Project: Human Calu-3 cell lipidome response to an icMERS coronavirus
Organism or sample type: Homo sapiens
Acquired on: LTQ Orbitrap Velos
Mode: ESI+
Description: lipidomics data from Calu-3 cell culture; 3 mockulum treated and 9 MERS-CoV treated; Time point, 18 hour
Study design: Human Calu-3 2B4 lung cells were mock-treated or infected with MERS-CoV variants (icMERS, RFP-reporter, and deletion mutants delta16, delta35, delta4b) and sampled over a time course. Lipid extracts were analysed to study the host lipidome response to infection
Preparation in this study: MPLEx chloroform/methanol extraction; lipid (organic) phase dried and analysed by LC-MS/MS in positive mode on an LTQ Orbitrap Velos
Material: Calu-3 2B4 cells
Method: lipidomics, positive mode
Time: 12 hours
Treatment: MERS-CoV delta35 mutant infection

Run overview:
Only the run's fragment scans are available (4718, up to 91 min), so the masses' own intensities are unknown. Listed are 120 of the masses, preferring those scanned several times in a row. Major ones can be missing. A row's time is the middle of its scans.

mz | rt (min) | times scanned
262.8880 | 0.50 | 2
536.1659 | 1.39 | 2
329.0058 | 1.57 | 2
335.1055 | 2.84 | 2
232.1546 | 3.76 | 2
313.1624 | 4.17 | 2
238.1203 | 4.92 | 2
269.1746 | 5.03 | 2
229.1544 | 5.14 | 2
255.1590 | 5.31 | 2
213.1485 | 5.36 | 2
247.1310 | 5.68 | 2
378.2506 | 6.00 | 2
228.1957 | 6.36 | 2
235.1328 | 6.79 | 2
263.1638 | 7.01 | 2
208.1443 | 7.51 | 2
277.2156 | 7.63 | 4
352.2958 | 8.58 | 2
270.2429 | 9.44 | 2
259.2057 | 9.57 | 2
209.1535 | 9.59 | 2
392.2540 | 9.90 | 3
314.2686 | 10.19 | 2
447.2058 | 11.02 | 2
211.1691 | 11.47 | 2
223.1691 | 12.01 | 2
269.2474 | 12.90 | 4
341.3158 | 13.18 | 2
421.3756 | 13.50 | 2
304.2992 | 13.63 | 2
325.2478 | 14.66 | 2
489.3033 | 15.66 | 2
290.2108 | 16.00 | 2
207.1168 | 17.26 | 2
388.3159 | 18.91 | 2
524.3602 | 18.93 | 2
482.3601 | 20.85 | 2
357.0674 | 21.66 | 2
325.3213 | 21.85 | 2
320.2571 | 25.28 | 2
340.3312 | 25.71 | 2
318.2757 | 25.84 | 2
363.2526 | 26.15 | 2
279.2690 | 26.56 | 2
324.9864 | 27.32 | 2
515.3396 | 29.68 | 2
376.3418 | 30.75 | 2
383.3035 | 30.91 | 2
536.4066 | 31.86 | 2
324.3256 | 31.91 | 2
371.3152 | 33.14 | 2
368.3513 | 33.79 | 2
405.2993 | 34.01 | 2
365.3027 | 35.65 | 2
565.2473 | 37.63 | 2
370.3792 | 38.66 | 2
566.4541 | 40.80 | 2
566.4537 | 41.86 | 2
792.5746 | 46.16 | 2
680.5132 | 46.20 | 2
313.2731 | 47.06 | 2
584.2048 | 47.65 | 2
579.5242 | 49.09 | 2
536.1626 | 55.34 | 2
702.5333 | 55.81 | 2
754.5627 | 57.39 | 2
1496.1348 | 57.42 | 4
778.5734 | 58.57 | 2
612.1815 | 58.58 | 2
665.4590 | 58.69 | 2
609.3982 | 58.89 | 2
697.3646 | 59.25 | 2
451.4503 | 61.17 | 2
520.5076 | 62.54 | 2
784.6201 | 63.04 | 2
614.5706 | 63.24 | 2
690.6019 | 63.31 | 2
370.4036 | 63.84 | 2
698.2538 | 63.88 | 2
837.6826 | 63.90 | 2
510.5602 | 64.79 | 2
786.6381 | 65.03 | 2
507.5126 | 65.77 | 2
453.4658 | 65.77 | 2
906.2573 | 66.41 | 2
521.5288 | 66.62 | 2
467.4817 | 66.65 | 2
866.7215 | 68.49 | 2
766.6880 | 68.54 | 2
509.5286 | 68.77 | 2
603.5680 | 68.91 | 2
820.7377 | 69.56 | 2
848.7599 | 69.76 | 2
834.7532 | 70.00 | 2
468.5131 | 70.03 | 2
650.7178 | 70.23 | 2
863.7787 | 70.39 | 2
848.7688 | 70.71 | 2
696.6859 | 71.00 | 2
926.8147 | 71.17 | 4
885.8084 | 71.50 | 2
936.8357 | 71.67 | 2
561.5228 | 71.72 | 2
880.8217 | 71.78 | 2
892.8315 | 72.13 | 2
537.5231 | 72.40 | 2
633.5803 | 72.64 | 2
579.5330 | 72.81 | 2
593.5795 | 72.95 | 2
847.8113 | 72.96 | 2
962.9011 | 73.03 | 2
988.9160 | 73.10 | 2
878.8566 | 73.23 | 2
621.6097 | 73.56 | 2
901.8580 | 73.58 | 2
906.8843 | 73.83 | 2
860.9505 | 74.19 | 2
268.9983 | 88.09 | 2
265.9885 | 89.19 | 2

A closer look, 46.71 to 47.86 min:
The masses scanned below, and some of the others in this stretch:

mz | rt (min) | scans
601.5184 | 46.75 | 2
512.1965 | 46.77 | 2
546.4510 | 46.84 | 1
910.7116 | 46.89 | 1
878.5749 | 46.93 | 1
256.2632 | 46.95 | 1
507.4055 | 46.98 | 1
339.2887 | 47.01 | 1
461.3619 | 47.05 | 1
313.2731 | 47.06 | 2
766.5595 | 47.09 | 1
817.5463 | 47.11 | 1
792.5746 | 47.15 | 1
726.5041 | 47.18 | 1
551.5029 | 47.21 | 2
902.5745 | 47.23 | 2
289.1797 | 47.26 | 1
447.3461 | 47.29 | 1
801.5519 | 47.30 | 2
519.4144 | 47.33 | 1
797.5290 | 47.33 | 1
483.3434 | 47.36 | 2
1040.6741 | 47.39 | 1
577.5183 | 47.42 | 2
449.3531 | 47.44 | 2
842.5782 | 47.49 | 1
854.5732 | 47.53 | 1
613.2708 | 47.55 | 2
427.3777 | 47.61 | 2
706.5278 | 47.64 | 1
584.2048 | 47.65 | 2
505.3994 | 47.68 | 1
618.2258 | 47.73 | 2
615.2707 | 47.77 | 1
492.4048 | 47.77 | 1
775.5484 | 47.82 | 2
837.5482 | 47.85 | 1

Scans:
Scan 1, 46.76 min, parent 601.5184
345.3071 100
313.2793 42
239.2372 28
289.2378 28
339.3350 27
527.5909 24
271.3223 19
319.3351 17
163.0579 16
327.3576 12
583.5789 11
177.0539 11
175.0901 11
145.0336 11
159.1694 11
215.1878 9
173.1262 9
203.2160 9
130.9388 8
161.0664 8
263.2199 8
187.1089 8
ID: Tentative composition C39H69O4+. Some main peaks are unassigned, so the spectrum may be mixed.

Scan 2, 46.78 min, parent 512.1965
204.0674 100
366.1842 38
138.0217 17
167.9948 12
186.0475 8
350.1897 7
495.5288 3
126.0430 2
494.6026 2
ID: Composition C20H34NO14+; not identified further. This scan alone may not settle the call.

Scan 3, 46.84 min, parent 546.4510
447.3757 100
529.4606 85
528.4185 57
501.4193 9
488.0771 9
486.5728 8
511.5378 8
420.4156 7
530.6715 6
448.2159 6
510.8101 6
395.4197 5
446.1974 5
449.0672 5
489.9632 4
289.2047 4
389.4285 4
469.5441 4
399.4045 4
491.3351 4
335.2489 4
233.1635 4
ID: Tentative composition C34H60NO4+. This scan alone may not settle the call. Some main peaks are unassigned, so the spectrum may be mixed.

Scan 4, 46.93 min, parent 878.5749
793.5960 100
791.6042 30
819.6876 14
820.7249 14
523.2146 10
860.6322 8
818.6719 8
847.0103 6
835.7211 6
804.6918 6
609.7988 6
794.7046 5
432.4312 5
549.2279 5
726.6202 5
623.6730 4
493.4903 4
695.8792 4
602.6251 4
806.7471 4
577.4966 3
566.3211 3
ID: Tentative composition C45H85NO13P+. Another ion of the same compound would help confirm this.

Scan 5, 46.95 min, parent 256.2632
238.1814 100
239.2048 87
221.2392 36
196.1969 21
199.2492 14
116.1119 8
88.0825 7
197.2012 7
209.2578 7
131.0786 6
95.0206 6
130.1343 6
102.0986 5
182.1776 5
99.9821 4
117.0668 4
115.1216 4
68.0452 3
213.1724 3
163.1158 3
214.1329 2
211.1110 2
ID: Tentative composition C16H34NO+. Some main peaks are unassigned, so the spectrum may be mixed.

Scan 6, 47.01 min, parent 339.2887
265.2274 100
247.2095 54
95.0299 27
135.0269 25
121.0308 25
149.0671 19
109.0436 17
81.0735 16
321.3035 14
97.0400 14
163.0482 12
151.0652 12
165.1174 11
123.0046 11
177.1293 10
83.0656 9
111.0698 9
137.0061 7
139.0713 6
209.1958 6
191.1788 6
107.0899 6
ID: Composition C21H39O3+; not identified further. This scan alone may not settle the call. Some main peaks are unassigned, so the spectrum may be mixed.

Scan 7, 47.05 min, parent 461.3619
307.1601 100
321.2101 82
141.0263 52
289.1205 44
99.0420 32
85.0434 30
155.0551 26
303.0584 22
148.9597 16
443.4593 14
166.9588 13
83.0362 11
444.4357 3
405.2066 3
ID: Composition C29H49O4+; not identified further. This scan alone may not settle the call. Some main peaks are unassigned, so the spectrum may be mixed.

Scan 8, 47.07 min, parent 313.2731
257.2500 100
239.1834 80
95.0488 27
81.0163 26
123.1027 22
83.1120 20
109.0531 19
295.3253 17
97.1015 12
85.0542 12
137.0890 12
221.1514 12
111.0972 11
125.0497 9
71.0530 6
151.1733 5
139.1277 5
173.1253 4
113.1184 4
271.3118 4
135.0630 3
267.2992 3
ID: Composition C19H37O3+; not identified further. This scan alone may not settle the call.

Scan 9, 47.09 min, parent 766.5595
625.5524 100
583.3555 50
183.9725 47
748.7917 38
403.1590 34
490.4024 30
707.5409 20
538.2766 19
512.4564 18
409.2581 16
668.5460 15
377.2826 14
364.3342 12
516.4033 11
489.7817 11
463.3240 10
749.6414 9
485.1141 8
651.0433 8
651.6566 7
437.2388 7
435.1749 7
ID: Tentative composition C40H81NO10P+. This scan alone may not settle the call.

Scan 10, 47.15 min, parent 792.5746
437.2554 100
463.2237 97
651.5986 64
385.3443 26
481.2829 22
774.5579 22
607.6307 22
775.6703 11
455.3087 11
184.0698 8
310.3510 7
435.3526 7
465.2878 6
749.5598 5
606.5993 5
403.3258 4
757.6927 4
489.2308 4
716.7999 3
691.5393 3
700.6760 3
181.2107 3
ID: Composition C42H83NO10P+; not identified further. This scan alone may not settle the call.

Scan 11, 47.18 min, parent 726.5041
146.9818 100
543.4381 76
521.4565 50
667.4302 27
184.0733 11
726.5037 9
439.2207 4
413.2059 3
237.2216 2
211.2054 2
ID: C38H74NNaO8P+; most likely C38H74NO8P as [M+Na]+. No structure assigned. Estimated probability 0.87. Class: Glycerophospholipids.
Assigned peaks: 146.9818 C2H5NaO4P+; 521.4565 C33H61O4+; 543.4381 C33H60NaO4+ (C5H14NO4P lost); 667.4302 C35H65NaO8P+ (C3H9N lost); 726.5037 C38H74NNaO8P+ precursor

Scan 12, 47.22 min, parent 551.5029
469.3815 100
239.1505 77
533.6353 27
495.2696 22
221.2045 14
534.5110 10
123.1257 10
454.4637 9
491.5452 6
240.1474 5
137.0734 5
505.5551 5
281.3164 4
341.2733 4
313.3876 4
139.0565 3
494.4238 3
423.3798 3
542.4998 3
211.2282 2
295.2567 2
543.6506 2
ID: Composition C35H67O4+; not identified further. This scan alone may not settle the call. Some main peaks are unassigned, so the spectrum may be mixed.

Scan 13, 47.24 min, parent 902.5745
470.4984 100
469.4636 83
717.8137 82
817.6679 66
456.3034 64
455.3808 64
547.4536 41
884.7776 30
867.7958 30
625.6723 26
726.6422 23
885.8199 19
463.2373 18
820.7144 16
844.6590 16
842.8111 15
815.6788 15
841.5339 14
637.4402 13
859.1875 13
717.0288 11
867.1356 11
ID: Tentative composition C47H85NO13P+.

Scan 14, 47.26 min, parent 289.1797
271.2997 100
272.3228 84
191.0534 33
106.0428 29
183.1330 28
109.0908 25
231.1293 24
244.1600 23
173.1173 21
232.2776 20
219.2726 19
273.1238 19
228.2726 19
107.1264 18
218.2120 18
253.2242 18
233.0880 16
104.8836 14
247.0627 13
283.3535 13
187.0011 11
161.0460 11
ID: Tentative composition C18H25O3+. This scan alone may not settle the call. Some main peaks are unassigned, so the spectrum may be mixed.

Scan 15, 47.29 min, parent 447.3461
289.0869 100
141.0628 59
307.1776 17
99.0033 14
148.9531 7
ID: Tentative composition C28H47O4+. This scan alone may not settle the call. Some main peaks are unassigned, so the spectrum may be mixed.

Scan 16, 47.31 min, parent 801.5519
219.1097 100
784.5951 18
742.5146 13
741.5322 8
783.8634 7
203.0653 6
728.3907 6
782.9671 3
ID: C48H73N4O6+; most likely C48H69N3O6 as [M+NH4]+. No structure assigned. Another ion of the same compound would help confirm this. Estimated probability 0.72.
Assigned peaks: 203.0653 C7H11N2O5+; 741.5322 C46H69N4O4+ (C2H4O2 lost); 742.5146 C46H68N3O5+ (C2H5NO lost)

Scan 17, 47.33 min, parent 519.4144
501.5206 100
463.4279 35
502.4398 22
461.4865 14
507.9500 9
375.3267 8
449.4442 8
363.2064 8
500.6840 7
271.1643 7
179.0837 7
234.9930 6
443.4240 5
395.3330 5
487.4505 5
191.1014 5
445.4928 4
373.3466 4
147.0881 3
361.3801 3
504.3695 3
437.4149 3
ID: Tentative composition C31H55N2O4+. This scan alone may not settle the call. Some main peaks are unassigned, so the spectrum may be mixed.

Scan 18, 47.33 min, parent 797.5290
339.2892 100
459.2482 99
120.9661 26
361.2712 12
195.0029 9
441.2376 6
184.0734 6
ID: Tentative composition C42H79NaO10P+.
Assigned peaks: 195.0029 C3H9NaO6P+; 339.2892 C21H39O3+; 361.2712 C21H38NaO3+; 441.2376 C21H39NaO6P+; 459.2482 C21H41NaO7P+

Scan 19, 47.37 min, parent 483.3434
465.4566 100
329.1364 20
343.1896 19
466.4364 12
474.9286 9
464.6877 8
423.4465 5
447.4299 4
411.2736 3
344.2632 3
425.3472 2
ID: Composition C29H48NaO4+; not identified further. This scan alone may not settle the call.

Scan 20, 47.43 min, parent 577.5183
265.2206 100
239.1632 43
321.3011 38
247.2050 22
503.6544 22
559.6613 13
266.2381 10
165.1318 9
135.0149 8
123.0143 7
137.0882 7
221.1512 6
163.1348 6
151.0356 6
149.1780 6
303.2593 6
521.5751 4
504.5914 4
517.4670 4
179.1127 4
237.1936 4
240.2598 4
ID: Tentative composition C37H69O4+.

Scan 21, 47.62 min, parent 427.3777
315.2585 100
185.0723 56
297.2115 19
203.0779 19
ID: Composition C26H51O4+; not identified further. This scan alone may not settle the call. Some main peaks are unassigned, so the spectrum may be mixed.

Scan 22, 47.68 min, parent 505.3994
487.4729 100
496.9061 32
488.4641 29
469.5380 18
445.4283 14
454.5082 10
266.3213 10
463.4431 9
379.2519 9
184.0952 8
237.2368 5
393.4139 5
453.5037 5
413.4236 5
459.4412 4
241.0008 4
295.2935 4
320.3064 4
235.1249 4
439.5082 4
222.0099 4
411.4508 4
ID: Tentative composition C30H53N2O4+. This scan alone may not settle the call.

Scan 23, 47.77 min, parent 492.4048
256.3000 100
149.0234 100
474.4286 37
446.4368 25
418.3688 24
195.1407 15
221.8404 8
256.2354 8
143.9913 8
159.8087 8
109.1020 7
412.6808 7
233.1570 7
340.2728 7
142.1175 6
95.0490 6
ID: Tentative composition C30H54NO4+. This scan alone may not settle the call. Estimated probability 0.84.
Assigned peaks: 95.0490 C6H7O+; 109.1020 C8H13+; 149.0234 C8H5O3+; 256.3000 C17H38N+; 418.3688 C27H48NO2+ (C3H6O2 lost)

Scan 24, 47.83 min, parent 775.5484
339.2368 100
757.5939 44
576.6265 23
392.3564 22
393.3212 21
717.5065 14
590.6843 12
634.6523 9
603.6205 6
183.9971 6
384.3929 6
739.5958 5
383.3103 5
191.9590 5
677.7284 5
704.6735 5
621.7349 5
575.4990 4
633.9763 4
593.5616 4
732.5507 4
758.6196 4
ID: Tentative composition C42H80O10P+. This scan alone may not settle the call. Estimated probability 0.72.
Assigned peaks: 339.2368 C16H35O7+; 393.3212 C21H45O6+; 717.5065 C39H74O9P+ (C3H6O lost)

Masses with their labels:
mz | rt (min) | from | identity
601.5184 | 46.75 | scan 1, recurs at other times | tentatively C39H69O4+ (the spectrum may be mixed) (perhaps background, or a peak's tail)
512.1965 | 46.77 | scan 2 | probably C20H34NO14+
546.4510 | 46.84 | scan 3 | tentatively C34H60NO4+ (the spectrum may be mixed)
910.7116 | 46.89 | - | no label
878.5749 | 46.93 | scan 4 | tentatively C45H85NO13P+
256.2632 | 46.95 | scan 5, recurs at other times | tentatively C16H34NO+ (the spectrum may be mixed) (perhaps background, or a peak's tail)
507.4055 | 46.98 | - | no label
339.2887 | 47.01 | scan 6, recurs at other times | probably C21H39O3+ (the spectrum may be mixed) (perhaps background, or a peak's tail)
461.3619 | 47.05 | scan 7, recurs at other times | probably C29H49O4+ (the spectrum may be mixed) (perhaps background, or a peak's tail)
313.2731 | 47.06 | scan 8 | probably C19H37O3+
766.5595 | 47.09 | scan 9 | tentatively C40H81NO10P+
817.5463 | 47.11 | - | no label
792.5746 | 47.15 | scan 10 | probably C42H83NO10P+
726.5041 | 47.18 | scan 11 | probably C38H74NO8P [M+Na]+
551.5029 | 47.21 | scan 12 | probably C35H67O4+ (the spectrum may be mixed)
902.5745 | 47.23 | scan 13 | tentatively C47H85NO13P+
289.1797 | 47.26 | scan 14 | tentatively C18H25O3+ (the spectrum may be mixed)
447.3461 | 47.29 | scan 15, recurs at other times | tentatively C28H47O4+ (the spectrum may be mixed) (perhaps background, or a peak's tail)
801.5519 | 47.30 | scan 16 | probably C48H69N3O6 [M+NH4]+
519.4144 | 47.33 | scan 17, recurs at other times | tentatively C31H55N2O4+ (the spectrum may be mixed) (perhaps background, or a peak's tail)
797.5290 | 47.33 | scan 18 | tentatively C42H79NaO10P+
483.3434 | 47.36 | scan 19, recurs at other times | probably C29H48NaO4+ (perhaps background, or a peak's tail)
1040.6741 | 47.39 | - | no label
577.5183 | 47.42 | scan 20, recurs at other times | tentatively C37H69O4+ (perhaps background, or a peak's tail)
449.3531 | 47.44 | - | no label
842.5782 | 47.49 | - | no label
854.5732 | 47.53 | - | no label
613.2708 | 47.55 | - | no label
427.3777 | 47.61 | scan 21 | probably C26H51O4+ (the spectrum may be mixed)
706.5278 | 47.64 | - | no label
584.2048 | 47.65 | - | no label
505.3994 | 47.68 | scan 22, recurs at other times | tentatively C30H53N2O4+ (perhaps background, or a peak's tail)
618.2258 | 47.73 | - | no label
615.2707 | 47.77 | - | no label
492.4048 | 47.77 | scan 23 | tentatively C30H54NO4+
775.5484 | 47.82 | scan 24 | tentatively C42H80O10P+
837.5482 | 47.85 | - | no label